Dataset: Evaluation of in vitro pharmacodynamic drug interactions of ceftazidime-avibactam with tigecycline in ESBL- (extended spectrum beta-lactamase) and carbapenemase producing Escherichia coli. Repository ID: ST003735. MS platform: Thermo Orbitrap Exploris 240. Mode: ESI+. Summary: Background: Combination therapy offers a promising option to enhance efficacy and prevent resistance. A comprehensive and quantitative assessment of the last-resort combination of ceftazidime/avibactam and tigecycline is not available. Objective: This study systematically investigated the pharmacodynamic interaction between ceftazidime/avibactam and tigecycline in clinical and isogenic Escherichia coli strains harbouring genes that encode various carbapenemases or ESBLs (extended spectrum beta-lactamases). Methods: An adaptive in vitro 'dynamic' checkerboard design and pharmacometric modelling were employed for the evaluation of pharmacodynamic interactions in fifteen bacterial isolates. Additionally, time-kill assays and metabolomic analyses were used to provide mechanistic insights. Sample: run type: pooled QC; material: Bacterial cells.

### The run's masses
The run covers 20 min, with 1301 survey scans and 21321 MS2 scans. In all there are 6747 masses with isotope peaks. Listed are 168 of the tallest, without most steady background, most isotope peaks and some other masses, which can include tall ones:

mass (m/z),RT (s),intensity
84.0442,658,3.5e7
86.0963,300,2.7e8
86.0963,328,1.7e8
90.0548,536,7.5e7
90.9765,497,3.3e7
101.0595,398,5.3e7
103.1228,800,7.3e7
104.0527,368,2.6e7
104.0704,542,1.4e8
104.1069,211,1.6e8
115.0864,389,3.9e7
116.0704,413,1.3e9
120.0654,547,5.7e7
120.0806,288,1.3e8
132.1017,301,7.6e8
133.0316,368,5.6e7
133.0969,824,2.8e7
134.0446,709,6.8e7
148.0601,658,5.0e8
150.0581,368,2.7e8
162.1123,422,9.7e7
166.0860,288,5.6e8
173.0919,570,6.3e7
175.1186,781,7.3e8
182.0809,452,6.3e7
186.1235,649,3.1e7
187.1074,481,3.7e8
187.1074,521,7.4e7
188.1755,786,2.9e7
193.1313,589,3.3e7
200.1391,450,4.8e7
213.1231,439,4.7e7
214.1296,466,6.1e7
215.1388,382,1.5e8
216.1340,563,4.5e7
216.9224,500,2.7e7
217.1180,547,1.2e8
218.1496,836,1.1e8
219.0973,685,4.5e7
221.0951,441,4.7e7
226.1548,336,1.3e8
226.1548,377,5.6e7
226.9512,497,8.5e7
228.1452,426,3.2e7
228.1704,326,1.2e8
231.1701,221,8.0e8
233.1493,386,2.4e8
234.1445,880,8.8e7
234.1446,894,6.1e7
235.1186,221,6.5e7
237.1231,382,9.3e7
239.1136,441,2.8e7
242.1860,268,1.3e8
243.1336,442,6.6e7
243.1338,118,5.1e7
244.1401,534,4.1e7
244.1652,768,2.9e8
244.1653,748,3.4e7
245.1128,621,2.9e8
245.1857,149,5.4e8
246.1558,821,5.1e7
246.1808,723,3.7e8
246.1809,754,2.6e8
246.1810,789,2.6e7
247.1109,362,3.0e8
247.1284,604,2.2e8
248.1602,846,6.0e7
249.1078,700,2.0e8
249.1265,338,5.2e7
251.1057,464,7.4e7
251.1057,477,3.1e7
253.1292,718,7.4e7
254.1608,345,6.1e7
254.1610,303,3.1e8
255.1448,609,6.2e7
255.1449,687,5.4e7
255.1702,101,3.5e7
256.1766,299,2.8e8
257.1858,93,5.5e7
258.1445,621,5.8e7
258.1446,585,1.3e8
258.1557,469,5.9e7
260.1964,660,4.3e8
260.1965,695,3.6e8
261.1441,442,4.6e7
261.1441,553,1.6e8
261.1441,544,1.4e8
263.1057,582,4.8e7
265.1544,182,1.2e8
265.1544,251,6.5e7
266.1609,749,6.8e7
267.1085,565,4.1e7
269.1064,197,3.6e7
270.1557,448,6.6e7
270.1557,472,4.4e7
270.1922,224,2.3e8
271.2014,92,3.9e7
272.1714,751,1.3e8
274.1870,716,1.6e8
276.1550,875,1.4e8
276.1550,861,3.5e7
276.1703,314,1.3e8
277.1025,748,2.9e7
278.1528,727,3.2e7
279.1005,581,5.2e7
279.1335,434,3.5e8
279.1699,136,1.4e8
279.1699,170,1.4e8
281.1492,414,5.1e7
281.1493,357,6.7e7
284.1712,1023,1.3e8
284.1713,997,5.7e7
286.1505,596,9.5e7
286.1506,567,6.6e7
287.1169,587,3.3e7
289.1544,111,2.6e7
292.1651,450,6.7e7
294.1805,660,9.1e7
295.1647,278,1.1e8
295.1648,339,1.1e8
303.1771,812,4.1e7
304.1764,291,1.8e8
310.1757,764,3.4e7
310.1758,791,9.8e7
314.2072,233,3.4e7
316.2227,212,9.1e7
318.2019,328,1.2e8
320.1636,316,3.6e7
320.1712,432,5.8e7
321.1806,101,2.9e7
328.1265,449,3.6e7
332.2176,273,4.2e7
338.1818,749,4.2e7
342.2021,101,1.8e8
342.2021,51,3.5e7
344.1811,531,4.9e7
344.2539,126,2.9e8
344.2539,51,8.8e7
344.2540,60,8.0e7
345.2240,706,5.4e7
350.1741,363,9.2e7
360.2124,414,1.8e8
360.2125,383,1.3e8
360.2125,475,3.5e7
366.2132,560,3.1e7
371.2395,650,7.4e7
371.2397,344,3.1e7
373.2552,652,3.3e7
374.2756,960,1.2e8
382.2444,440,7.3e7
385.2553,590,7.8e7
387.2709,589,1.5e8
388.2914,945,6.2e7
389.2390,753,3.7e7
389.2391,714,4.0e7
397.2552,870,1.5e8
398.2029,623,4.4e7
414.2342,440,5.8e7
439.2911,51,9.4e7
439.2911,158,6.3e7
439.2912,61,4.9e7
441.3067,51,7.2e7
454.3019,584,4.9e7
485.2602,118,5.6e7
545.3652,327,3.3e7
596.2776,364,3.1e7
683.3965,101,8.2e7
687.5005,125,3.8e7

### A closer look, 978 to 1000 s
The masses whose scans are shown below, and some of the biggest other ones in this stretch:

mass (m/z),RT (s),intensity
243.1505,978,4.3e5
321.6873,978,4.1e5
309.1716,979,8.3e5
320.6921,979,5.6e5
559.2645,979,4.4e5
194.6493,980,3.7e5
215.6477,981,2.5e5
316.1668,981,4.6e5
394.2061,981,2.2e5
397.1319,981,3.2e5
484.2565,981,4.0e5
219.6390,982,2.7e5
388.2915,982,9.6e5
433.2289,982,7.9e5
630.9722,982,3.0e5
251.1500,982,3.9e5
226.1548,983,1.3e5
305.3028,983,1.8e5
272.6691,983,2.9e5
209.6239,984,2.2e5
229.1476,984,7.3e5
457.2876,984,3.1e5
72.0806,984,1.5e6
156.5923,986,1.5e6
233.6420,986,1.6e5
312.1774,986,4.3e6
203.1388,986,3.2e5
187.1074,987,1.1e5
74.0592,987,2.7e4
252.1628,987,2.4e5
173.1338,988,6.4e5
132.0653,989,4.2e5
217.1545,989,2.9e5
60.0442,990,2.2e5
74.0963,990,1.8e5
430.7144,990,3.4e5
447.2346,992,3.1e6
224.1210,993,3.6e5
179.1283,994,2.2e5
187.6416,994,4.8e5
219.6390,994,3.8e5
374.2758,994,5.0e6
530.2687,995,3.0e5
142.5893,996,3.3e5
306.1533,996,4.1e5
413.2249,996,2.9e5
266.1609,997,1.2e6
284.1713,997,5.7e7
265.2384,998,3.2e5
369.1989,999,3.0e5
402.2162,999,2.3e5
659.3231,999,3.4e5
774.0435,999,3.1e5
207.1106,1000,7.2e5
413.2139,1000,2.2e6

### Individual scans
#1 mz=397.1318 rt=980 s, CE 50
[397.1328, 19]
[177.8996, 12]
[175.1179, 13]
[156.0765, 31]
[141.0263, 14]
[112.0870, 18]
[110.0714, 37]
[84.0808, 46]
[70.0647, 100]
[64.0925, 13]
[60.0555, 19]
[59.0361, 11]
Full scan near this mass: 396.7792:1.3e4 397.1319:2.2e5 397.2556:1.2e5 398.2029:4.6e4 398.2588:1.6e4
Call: Small ions: 156.0765 C6H10N3O2+, 112.0870 C5H10N3+, 110.0714 C5H8N3+, 84.0808 C5H10N+, 70.0647 C4H8N+. Commonly read as 110.0714 (histidine immonium), 84.0808 (lysine or pipecolate immonium), 70.0647 (proline immonium), though other structures fit. Ranked ion formulas (unconfirmed): C20H21N4O3S+, score 0.09.

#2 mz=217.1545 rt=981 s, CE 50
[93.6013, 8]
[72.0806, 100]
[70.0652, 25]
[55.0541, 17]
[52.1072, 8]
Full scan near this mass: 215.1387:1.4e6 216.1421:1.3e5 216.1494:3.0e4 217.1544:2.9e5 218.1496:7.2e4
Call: Likely formula C10H20N2O3 ([M+H]+, ion C10H21N2O3+). (p = 0.97).
Possible structures for C10H20N2O3 [M+H]+ (probability): Valylvaline, CC(C)C(N)C(=O)NC(C(=O)O)C(C)C: 0.15 | other: 0.85
Peaks: m/z 72.0806 C4H10N+ | m/z 70.0652 C4H8N+ | m/z 55.0541 C4H7+

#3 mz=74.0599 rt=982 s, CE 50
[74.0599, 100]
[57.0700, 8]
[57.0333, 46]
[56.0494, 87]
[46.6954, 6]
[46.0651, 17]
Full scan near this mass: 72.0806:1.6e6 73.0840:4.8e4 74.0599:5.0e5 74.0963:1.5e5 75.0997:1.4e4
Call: Likely formula C3H7NO ([M+H]+, ion C3H8NO+). (p = 0.89).
Possible structures for C3H7NO [M+H]+ (probability): Aminoacetone, CC(=O)CN: 0.39 | Propanamide, CCC(N)=O: 0.09 | 2-aminoprop-2-en-1-ol, C=C(N)CO: 0.03 | other: 0.49
Peaks: m/z 74.0599 C3H8NO+ (precursor) | m/z 57.0333 C3H5O+ loss of NH3 | m/z 56.0494 C3H6N+ loss of H2O | m/z 46.0651 C2H8N+ loss of CO

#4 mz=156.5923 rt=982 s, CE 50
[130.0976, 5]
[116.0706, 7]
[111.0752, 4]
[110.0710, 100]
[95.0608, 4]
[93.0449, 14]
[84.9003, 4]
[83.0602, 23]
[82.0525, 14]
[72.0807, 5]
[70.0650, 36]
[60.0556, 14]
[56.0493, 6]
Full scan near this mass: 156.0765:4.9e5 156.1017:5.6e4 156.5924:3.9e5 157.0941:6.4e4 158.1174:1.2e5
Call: No annotation.

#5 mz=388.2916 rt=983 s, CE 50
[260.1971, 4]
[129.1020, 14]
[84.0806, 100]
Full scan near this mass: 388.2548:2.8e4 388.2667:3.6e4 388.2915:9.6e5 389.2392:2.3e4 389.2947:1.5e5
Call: Likely formula C18H37N5O4 ([M+H]+, ion C18H38N5O4+). (p = 0.98).
Possible structures for C18H37N5O4 [M+H]+ (probability): lysylleucyllysine, CC(C)CC(NC(=O)C(N)CCCCN)C(=O)NC(CCCCN)C(=O)O: 0.13 | leucyllysyllysine, CC(C)CC(N)C(=O)NC(CCCCN)C(=O)NC(CCCCN)C(=O)O: 0.04 | lysylisoleucyllysine, CCC(C)C(NC(=O)C(N)CCCCN)C(=O)NC(CCCCN)C(=O)O: 0.04 | other: 0.79
Peaks: m/z 260.1971 C12H26N3O3+ | m/z 129.1020 C6H13N2O+ | m/z 84.0806 C5H10N+

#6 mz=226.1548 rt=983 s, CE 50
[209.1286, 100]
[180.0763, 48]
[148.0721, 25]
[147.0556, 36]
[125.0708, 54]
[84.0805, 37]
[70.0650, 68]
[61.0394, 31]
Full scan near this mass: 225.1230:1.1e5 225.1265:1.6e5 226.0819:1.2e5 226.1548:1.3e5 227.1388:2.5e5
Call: Tentative composition C11H20N3O2+. (p = 0.85) The spectrum may be mixed.
Peaks: m/z 209.1286 C11H17N2O2+ loss of NH3 | m/z 125.0708 C6H9N2O+ | m/z 84.0805 C5H10N+ | m/z 70.0650 C4H8N+

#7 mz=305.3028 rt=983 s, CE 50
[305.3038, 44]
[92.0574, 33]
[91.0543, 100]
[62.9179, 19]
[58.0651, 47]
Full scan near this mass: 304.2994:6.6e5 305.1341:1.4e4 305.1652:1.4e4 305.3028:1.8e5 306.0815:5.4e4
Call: [M]+ of C21H38N: Benzododecinium, CCCCCCCCCCCC[N+](C)(C)Cc1ccccc1, or an isomer much like it. What was isolated is the M+1 isotope of that ion. (p = 0.90)

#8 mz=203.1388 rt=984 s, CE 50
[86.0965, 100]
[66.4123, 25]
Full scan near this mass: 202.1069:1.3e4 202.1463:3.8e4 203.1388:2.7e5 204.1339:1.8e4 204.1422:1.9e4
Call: Likely formula C9H18N2O3 ([M+H]+, ion C9H19N2O3+). (p = 0.71). Likely class: Carboxylic acids and derivatives. This scan alone may not settle the call.
Possible structures for C9H18N2O3 [M+H]+ (probability): Ala-Leu, CC(C)CC(NC(=O)C(C)N)C(=O)O: 0.33 | Leu-ala, CC(C)CC(N)C(=O)NC(C)C(=O)O: 0.07 | Ala-Ile, CCC(C)C(NC(=O)C(C)N)C(=O)O: 0.05 | H-Beta-Ala-Leu-OH, CC(C)CC(NC(=O)CCN)C(=O)O: 0.03 | other: 0.52
Peaks: m/z 86.0965 C5H12N+

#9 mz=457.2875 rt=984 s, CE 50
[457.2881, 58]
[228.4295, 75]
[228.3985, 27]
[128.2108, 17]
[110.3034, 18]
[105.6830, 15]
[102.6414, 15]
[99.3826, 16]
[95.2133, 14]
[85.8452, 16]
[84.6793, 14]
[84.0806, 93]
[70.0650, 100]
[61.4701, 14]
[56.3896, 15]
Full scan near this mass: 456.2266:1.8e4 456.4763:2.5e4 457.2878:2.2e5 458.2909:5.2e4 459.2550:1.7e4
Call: Tentative composition C19H37N8O5+. Much of the strong signal is not assigned to this ion.

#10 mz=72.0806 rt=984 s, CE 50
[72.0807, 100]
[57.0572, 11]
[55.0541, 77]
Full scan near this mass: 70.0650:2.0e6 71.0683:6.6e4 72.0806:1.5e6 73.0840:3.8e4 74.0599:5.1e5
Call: Ion formula C4H10N+; adduct and structure open. Possibly formed in the source. (p = 1.00).
Peaks: m/z 72.0807 C4H10N+ (precursor) | m/z 55.0541 C4H7+ loss of NH3

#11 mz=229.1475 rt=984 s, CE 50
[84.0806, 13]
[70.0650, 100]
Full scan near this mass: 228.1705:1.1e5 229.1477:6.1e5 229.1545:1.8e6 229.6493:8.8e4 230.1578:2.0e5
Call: Small ions: 84.0806 C5H10N+, 70.0650 C4H8N+. Commonly read as 70.0650 (proline immonium), though other structures fit. Ranked ion formulas (unconfirmed): C10H21N4S+, score 0.09. The spectrum may be mixed.

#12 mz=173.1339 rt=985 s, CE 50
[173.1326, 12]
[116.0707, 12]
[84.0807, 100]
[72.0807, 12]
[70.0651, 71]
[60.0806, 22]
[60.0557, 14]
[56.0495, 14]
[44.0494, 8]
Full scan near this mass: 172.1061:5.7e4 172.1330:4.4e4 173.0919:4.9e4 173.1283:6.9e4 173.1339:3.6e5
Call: No confident match or formula.

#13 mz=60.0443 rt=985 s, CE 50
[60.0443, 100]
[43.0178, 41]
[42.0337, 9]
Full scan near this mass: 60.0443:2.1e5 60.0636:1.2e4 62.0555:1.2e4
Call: Likely Acetamide, CC(N)=O (C2H5NO, [M+H]+). (p = 0.81). Likely class: Carboximidic acids and derivatives.
Possible structures for C2H5NO [M+H]+ (probability): Acetamide, CC(N)=O: 0.81 | other: 0.19
Peaks: m/z 60.0443 C2H6NO+ (precursor) | m/z 43.0178 C2H3O+ loss of NH3 | m/z 42.0337 C2H4N+ loss of H2O

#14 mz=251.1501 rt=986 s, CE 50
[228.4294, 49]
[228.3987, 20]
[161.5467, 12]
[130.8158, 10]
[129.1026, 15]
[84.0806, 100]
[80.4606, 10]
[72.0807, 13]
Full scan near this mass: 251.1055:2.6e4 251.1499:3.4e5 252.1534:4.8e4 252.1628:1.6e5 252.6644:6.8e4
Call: Tentative composition C12H19N4O2+. (p = 0.51).
Peaks: m/z 129.1026 C6H13N2O+ | m/z 84.0806 C5H10N+ | m/z 72.0807 C4H10N+

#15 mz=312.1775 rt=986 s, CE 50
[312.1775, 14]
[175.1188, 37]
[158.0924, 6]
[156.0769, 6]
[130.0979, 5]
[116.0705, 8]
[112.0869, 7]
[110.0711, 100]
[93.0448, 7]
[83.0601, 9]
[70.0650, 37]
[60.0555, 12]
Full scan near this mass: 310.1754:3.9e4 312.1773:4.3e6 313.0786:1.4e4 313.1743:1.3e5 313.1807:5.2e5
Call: [M+H]+ of C12H21N7O3; a weak lead is arginylhistidine, N=C(N)NCCCC(N)C(=O)NC(Cc1cnc[nH]1)C(=O)O or something close to it. (p = 0.51). Likely class: Carboxylic acids and derivatives.
Possible structures for C12H21N7O3 [M+H]+ (probability): arginylhistidine, N=C(N)NCCCC(N)C(=O)NC(Cc1cnc[nH]1)C(=O)O: 0.32 | histidylarginine, NC(N)=NCCCC(NC(=O)C(N)Cc1cnc[nH]1)C(=O)O: 0.05 | other: 0.63
Peaks: m/z 312.1775 C12H22N7O3+ (precursor) | m/z 175.1188 C6H15N4O2+ | m/z 158.0924 C6H12N3O2+ | m/z 156.0769 C6H10N3O2+ | m/z 130.0979 C5H12N3O+ | m/z 116.0705 C5H10NO2+ | m/z 112.0869 C5H10N3+ | m/z 110.0711 C5H8N3+ | m/z 93.0448 C5H5N2+ | m/z 83.0601 C4H7N2+ | m/z 70.0650 C4H8N+

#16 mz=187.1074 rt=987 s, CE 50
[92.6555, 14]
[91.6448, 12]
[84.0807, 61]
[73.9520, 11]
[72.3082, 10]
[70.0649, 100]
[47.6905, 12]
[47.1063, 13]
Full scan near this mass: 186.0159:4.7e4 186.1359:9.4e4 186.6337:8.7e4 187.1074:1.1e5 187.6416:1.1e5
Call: Likely formula C8H14N2O3 ([M+H]+, ion C8H15N2O3+). (p = 0.85) The spectrum may be mixed.
Possible structures for C8H14N2O3 [M+H]+ (probability): Alanyl-proline, CC(N)C(=O)N1CCCC1C(=O)O: 0.32 | other: 0.68
Peaks: m/z 84.0807 C5H10N+ | m/z 70.0649 C4H8N+

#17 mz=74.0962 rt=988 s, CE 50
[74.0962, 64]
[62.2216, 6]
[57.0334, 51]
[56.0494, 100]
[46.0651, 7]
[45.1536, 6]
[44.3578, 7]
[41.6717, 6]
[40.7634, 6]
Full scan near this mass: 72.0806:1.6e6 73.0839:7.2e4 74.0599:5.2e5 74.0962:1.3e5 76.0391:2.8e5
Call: Tentative composition C4H12N+. The spectrum may be mixed.

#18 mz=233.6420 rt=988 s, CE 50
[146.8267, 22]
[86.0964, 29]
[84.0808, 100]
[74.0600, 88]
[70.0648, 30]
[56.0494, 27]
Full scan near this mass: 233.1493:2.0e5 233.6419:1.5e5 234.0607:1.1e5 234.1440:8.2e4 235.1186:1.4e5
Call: No annotation. The spectrum may be mixed.

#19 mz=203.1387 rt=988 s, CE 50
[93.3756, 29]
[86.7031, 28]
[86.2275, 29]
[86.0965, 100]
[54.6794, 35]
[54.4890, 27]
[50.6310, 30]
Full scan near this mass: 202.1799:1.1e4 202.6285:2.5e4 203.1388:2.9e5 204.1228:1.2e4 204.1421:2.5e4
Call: Ion formula C9H19N2O3+; adduct and structure open. This scan alone may not settle the call. Much of the strong signal is not assigned to this ion.

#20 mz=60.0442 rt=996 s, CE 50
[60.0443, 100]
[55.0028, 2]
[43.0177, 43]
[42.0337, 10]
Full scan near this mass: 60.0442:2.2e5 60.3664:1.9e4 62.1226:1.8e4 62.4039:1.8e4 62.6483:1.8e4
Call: Ion formula C2H6NO+; adduct and structure open. Possibly formed in the source. (p = 1.00).
Peaks: m/z 60.0443 C2H6NO+ (precursor) | m/z 43.0177 C2H3O+ loss of NH3 | m/z 42.0337 C2H4N+ loss of H2O

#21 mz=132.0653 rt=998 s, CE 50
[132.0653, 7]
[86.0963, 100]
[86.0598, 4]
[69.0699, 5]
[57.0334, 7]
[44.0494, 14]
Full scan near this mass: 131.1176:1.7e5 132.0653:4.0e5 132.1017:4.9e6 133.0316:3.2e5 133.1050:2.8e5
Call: Ion formula C5H10NO3+; adduct and structure open. Much of the strong signal is not assigned to this ion. The spectrum may be mixed.

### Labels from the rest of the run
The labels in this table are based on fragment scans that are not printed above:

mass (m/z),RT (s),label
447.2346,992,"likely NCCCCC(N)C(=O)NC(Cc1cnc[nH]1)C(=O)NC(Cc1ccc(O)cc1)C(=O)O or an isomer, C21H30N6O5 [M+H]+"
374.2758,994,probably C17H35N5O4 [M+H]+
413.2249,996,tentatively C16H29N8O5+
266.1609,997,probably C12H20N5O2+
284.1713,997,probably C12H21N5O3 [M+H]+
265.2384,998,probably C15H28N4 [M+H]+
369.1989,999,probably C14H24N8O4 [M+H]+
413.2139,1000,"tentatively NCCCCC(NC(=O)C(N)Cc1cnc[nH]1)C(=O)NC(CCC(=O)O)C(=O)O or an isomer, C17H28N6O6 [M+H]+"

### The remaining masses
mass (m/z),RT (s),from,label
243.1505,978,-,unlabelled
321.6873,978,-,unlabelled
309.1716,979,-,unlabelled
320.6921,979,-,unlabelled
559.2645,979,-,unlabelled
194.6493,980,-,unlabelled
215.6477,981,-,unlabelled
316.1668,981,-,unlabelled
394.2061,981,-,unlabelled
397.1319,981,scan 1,unlabelled
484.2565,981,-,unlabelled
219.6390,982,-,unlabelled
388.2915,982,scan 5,probably C18H37N5O4 [M+H]+
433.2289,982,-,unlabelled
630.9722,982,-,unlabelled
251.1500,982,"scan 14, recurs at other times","tentatively C12H19N4O2+ (perhaps background, or a peak's tail)"
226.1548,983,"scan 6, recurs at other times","tentatively C11H20N3O2+ (the spectrum may be mixed) (perhaps background, or a peak's tail)"
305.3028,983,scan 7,perhaps an isotope peak of C21H38N+
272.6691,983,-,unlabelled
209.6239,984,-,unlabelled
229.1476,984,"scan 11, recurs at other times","unlabelled (perhaps background, or a peak's tail)"
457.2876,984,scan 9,tentatively C19H37N8O5+ (the spectrum may be mixed)
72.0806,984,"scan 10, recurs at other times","C4H10N+ (perhaps background, or a peak's tail)"
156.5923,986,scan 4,unlabelled
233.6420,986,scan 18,unlabelled
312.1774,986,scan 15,"tentatively arginylhistidine or an isomer, C12H21N7O3 [M+H]+"
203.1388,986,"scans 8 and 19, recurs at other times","probably C9H18N2O3 [M+H]+ (perhaps background, or a peak's tail)"
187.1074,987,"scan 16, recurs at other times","probably C8H14N2O3 [M+H]+ (the spectrum may be mixed) (perhaps background, or a peak's tail)"
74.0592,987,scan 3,probably C3H7NO [M+H]+
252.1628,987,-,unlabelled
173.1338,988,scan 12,unlabelled
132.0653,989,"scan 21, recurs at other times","probably C5H10NO3+ (the spectrum may be mixed) (perhaps background, or a peak's tail)"
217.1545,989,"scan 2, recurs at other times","probably C10H20N2O3 [M+H]+ (perhaps background, or a peak's tail)"
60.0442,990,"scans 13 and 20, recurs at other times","likely Acetamide, C2H5NO [M+H]+ (perhaps background, or a peak's tail)"
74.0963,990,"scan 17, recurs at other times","tentatively C4H12N+ (the spectrum may be mixed) (perhaps background, or a peak's tail)"
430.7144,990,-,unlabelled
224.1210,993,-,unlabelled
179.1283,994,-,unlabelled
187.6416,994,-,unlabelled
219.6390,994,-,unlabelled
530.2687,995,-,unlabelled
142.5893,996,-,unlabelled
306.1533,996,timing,probably [M+Na]+ of the molecule that gives 284.1713 (C12H21N5O3)
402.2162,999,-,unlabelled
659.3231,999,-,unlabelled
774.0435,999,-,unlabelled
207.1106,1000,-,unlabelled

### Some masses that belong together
- At 997 s, 2 masses probably come from one molecule, C12H21N5O3: 284.1713 [M+H]+ and 306.1533 [M+Na]+.